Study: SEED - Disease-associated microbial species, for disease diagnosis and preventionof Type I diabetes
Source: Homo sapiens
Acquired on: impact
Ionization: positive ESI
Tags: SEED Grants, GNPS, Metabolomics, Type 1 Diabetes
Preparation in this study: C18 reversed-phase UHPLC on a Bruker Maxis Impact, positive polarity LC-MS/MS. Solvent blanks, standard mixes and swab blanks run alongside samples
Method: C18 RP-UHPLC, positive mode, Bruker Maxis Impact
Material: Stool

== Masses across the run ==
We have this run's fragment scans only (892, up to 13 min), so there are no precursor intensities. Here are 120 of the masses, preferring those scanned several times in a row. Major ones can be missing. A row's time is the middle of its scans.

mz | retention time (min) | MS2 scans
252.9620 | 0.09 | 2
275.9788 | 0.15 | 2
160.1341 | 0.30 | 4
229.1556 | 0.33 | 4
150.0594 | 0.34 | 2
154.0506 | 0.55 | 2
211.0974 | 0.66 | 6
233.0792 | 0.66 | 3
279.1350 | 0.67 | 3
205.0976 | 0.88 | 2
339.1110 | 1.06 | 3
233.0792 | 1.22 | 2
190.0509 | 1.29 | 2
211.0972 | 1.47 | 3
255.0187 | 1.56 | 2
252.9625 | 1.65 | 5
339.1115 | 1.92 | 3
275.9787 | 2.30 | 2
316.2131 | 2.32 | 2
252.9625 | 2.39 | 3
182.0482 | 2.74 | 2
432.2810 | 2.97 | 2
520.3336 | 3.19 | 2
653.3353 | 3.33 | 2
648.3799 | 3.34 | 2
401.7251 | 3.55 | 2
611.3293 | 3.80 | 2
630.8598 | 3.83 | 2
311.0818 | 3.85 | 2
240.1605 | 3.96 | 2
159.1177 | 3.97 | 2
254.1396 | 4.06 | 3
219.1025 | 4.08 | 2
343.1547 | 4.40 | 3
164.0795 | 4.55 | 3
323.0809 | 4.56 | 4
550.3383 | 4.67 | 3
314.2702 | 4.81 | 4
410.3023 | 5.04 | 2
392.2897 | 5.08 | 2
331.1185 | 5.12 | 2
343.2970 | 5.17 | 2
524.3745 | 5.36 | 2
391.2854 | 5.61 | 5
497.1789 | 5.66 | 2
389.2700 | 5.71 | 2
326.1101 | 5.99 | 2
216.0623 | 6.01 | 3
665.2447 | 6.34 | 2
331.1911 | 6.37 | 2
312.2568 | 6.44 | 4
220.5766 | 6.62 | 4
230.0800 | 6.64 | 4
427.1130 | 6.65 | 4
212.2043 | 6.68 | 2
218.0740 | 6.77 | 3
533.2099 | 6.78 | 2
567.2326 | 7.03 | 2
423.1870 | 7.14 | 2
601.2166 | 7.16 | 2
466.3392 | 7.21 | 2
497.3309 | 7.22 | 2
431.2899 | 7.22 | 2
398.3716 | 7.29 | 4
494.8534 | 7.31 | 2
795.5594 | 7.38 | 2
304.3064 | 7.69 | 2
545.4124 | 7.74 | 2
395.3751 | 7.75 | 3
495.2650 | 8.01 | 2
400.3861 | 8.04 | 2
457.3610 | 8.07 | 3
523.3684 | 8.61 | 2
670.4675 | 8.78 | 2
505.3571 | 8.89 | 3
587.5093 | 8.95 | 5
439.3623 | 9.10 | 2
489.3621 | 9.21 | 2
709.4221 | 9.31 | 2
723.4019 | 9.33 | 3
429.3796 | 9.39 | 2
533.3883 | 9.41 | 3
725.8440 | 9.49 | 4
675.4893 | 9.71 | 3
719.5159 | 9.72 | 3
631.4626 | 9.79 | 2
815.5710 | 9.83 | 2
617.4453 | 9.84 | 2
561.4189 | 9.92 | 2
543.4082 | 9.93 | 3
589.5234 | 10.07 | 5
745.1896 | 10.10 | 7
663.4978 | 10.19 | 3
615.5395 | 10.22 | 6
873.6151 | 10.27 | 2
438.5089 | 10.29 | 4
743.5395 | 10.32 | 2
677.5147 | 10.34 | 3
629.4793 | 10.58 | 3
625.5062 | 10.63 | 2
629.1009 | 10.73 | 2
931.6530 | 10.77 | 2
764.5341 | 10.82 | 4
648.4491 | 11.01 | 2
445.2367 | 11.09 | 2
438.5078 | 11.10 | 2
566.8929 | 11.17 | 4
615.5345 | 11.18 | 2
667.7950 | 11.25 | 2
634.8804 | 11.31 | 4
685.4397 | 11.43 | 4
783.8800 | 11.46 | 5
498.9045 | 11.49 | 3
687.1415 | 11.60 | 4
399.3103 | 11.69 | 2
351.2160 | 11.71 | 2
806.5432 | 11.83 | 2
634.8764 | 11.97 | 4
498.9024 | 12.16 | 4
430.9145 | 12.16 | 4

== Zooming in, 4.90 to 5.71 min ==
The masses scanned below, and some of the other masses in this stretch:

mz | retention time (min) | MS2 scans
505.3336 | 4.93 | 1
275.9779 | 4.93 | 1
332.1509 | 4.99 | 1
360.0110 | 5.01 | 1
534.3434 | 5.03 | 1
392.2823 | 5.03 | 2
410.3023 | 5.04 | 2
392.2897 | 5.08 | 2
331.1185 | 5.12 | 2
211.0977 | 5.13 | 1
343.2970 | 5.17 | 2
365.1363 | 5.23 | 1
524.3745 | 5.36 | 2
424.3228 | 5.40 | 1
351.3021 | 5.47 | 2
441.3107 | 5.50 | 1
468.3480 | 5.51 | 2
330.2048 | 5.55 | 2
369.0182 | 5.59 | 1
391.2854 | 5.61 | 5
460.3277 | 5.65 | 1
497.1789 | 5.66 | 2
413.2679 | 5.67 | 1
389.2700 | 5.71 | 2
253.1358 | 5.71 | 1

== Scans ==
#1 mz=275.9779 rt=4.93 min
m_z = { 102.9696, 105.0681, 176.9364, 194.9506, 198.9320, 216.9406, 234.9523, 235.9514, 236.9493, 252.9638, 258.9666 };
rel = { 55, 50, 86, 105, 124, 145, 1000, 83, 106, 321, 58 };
Likely inorganic or metal-containing ion. (p = 0.80)

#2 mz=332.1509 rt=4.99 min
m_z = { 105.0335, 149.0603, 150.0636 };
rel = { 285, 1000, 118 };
[M+NH4]+ of C18H18O5; probably Diethylene glycol dibenzoate, O=C(OCCOCCOC(=O)c1ccccc1)c1ccccc1 or a near isomer. (p = 0.89).
Possible structures for C18H18O5 [M+NH4]+ (probability): Diethylene glycol dibenzoate, O=C(OCCOCCOC(=O)c1ccccc1)c1ccccc1: 0.49; not listed: 0.51
Peaks: 149.0603: C9H9O2+; 105.0335: C7H5O+

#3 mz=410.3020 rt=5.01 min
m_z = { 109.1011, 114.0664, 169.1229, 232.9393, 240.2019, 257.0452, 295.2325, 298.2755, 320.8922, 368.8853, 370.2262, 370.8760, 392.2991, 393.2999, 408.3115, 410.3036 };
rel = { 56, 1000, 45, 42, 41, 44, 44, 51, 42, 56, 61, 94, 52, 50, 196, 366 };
By mass alone: 114.0664 C4H8N3O+, 109.1011 C8H13+. Tentative formulas, best first: C22H40N3O4+ 0.09. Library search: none.

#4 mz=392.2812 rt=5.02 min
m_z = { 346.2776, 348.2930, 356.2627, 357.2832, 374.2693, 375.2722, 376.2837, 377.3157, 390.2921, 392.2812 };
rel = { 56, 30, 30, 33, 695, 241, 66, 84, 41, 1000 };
Ion formula C23H38NO4+; adduct and structure open. This scan alone may not settle the call. (p = 0.96).
Peaks: 392.2812: C23H38NO4+ precursor; 374.2693: C23H36NO3+ (H2O lost)

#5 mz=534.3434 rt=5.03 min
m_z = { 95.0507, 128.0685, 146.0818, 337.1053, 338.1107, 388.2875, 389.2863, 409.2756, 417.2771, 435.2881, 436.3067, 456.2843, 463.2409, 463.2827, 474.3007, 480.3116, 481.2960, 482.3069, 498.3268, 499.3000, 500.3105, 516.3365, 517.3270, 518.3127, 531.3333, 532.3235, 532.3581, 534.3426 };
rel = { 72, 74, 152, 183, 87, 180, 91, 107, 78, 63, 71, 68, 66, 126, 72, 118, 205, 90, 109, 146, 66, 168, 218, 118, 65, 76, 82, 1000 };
Losses from the precursor: 3 H2O to 480.3116. By mass alone: 146.0818 C6H12NO3+. No formula scored well. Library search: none.

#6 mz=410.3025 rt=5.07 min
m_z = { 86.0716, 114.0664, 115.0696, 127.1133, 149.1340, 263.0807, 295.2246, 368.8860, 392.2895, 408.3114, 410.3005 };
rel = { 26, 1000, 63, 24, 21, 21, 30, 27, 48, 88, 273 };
By mass alone: 114.0664 C4H8N3O+. Tentative formulas, best first: C22H40N3O4+ 0.58. If right, neutral C22H39N3O4, [M+H]+. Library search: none.

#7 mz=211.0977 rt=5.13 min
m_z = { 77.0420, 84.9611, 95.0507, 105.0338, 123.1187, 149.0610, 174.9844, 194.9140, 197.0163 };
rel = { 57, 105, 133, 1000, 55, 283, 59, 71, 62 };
Likely 2-(2-Hydroxyethoxy)ethyl benzoate, O=C(OCCOCCO)c1ccccc1 (C11H14O4, [M+H]+). This scan alone may not settle the call. (p = 0.70).
Possible structures for C11H14O4 [M+H]+ (probability): 2-(2-Hydroxyethoxy)ethyl benzoate, O=C(OCCOCCO)c1ccccc1: 0.70; not listed: 0.30
Peaks: 105.0338: C7H5O+ benzoyl

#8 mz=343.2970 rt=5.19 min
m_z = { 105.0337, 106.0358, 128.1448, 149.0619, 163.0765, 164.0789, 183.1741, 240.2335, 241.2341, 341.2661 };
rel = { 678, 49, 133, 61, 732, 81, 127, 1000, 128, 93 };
Ion formula probably C19H39N2O3+. This scan alone may not settle the call. (p = 0.76).
Peaks: 240.2335: C15H30NO+; 183.1741: C12H23O+; 163.0765: C10H11O2+; 105.0337: C7H5O+

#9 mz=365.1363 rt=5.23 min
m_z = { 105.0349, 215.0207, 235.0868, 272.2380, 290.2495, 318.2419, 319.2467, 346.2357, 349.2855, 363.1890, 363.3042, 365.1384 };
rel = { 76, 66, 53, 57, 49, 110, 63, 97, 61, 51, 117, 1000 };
Ion formula probably C20H22NaO5+. Another ion of the same compound would help confirm this.

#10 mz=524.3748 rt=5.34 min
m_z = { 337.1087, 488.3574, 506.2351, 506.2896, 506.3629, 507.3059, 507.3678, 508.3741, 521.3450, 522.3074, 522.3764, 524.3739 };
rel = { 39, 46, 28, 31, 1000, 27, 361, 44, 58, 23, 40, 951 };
Losses from the precursor: H2O to 506.3629. Tentative formulas, best first: C26H55NO7P+ 0.30. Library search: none.

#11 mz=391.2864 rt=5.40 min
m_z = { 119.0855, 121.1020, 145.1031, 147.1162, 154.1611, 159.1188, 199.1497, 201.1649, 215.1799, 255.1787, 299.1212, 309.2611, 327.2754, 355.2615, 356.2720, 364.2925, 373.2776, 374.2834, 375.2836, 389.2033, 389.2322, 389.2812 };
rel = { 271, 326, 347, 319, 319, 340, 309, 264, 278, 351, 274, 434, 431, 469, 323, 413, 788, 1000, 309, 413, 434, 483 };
Ion formula C24H39O4+; adduct and structure open.

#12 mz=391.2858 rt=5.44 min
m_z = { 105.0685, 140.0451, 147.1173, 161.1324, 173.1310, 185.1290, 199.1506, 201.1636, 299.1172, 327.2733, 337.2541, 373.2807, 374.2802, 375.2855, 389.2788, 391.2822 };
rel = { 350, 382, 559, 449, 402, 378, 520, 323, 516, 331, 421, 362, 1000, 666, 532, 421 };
Ion formula C24H39O4+; adduct and structure open.

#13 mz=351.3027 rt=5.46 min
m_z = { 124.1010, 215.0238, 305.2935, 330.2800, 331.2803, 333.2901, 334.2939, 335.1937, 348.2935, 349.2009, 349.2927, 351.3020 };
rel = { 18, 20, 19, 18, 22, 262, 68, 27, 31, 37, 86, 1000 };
Ion formula probably C21H39N2O2+. (p = 0.59).
Peaks: 351.3020: C21H39N2O2+ precursor; 333.2901: C21H37N2O+ (H2O lost)

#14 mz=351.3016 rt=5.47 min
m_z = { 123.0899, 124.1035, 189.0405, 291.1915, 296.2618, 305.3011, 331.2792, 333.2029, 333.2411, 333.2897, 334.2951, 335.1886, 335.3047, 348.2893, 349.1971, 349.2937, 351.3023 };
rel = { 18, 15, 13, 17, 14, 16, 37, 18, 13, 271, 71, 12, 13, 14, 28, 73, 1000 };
Ion formula probably C21H39N2O2+. (p = 0.59).
Peaks: 351.3023: C21H39N2O2+ precursor; 333.2897: C21H37N2O+ (H2O lost)

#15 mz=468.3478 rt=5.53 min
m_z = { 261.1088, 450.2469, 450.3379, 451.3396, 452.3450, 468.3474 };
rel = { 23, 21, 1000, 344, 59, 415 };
Ion formula probably C30H46NO3+. (p = 0.63).
Peaks: 468.3474: C30H46NO3+ precursor; 450.3379: C30H44NO2+ (H2O lost)

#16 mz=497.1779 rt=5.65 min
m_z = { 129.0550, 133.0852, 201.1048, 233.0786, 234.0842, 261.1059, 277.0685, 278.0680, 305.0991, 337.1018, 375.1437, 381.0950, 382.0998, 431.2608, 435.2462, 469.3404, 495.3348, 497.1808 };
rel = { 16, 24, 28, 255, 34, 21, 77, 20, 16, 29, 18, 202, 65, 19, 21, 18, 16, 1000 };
Likely formula C25H30O9 ([M+Na]+, ion C25H30NaO9+). (p = 0.81). Class: Benzene and substituted derivatives. This scan alone may not settle the call.
Peaks: 497.1808: C25H30NaO9+ precursor; 381.0950: C19H18NaO7+; 375.1437: C20H23O7+; 305.0991: C14H18NaO6+; 277.0685: C12H14NaO6+; 233.0786: C11H14NaO4+; 133.0852: C6H13O3+; 129.0550: C6H9O3+

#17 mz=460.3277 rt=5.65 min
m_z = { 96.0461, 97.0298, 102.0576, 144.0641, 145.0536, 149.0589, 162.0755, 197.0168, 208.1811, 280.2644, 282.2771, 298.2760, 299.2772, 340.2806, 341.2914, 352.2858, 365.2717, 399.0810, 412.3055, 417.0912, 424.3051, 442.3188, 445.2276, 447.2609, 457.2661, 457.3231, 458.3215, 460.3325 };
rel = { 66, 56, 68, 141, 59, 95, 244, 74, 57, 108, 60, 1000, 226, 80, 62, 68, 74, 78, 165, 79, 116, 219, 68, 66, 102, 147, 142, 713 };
Losses from the precursor: 2 H2O to 424.3051. No formula scored well. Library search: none.

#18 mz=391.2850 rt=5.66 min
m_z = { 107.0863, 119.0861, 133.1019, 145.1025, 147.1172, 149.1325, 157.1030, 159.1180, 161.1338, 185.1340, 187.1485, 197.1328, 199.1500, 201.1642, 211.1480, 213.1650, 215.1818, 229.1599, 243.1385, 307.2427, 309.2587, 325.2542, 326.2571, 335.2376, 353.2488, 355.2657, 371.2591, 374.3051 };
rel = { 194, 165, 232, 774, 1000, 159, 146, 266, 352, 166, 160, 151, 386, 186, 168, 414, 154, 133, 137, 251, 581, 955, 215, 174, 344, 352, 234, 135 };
[M+H]+ of C24H38O4; best candidate, uncertain: 12-Ketolithocholic acid, CC(CCC(=O)O)C1CCC2C3CCC4CC(O)CCC4(C)C3CC(=O)C12C. (p = 0.52).
Possible structures for C24H38O4 [M+H]+ (probability): 12-Ketolithocholic acid, CC(CCC(=O)O)C1CCC2C3CCC4CC(O)CCC4(C)C3CC(=O)C12C: 0.52; 7beta-Hydroxy-12-oxo-5beta-cholan-24-oic Acid, CC(CCC(=O)O)C1CCC2C3C(O)CC4CCCCC4(C)C3CC(=O)C12C: 0.04; not listed: 0.44
Peaks: 325.2542: C23H33O+; 309.2587: C23H33+; 307.2427: C23H31+; 229.1599: C16H21O+; 213.1650: C16H21+; 211.1480: C16H19+; 201.1642: C15H21+; 197.1328: C15H17+; 187.1485: C14H19+; 159.1180: C12H15+; 149.1325: C11H17+; 147.1172: C11H15+; 133.1019: C10H13+; 119.0861: C9H11+; 107.0863: C8H11+

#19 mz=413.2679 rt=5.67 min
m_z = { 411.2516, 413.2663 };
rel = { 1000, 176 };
Appears at about the same time as scan 18, and together they fit one molecule, C24H38O4, as [M+H]+ there and [M+Na]+ here. That would make the ion C24H38NaO4+.

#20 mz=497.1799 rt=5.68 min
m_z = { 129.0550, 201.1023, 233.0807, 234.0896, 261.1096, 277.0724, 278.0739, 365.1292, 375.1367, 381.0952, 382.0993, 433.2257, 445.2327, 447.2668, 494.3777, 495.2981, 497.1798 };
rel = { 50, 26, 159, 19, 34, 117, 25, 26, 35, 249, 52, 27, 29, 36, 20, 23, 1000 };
Likely formula C25H30O9 ([M+Na]+, ion C25H30NaO9+). (p = 0.87). Class: Benzene and substituted derivatives.
Peaks: 497.1798: C25H30NaO9+ precursor; 381.0952: C19H18NaO7+; 261.1096: C13H18NaO4+; 233.0807: C13H13O4+; 129.0550: C6H9O3+

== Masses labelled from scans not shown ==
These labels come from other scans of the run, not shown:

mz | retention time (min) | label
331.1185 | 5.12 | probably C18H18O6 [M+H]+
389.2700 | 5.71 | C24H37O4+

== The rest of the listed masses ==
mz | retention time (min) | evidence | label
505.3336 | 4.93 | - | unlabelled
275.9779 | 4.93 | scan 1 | probably an inorganic or metal-containing ion
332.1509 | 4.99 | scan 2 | likely Diethylene glycol dibenzoate or an isomer, C18H18O5 [M+NH4]+, usually a lab contaminant
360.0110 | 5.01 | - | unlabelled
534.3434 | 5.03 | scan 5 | unlabelled
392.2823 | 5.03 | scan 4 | probably C23H38NO4+
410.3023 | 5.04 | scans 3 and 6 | unlabelled
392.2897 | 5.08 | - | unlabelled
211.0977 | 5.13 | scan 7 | likely 2-(2-Hydroxyethoxy)ethyl benzoate, C11H14O4 [M+H]+, usually a lab contaminant
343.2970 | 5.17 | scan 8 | tentatively C19H39N2O3+
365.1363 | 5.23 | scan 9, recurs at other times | tentatively C20H22NaO5+ (perhaps background, or a peak's tail)
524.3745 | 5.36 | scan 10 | unlabelled
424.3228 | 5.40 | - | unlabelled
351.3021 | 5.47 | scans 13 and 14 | tentatively C21H39N2O2+
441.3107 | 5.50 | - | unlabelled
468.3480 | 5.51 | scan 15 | tentatively C30H46NO3+
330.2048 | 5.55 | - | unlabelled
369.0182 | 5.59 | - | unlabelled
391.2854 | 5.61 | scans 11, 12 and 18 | tentatively 12-Ketolithocholic acid, C24H38O4 [M+H]+
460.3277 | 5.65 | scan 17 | unlabelled
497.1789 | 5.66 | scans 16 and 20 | probably C25H30O9 [M+Na]+
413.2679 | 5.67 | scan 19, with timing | probably [M+Na]+ of the molecule that gives 391.2854 (tentatively 12-Ketolithocholic acid)
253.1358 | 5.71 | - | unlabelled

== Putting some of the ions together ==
- At 5.61 min, 2 masses probably come from one molecule, tentatively 12-Ketolithocholic acid (C24H38O4): 391.2854 [M+H]+ and 413.2679 [M+Na]+.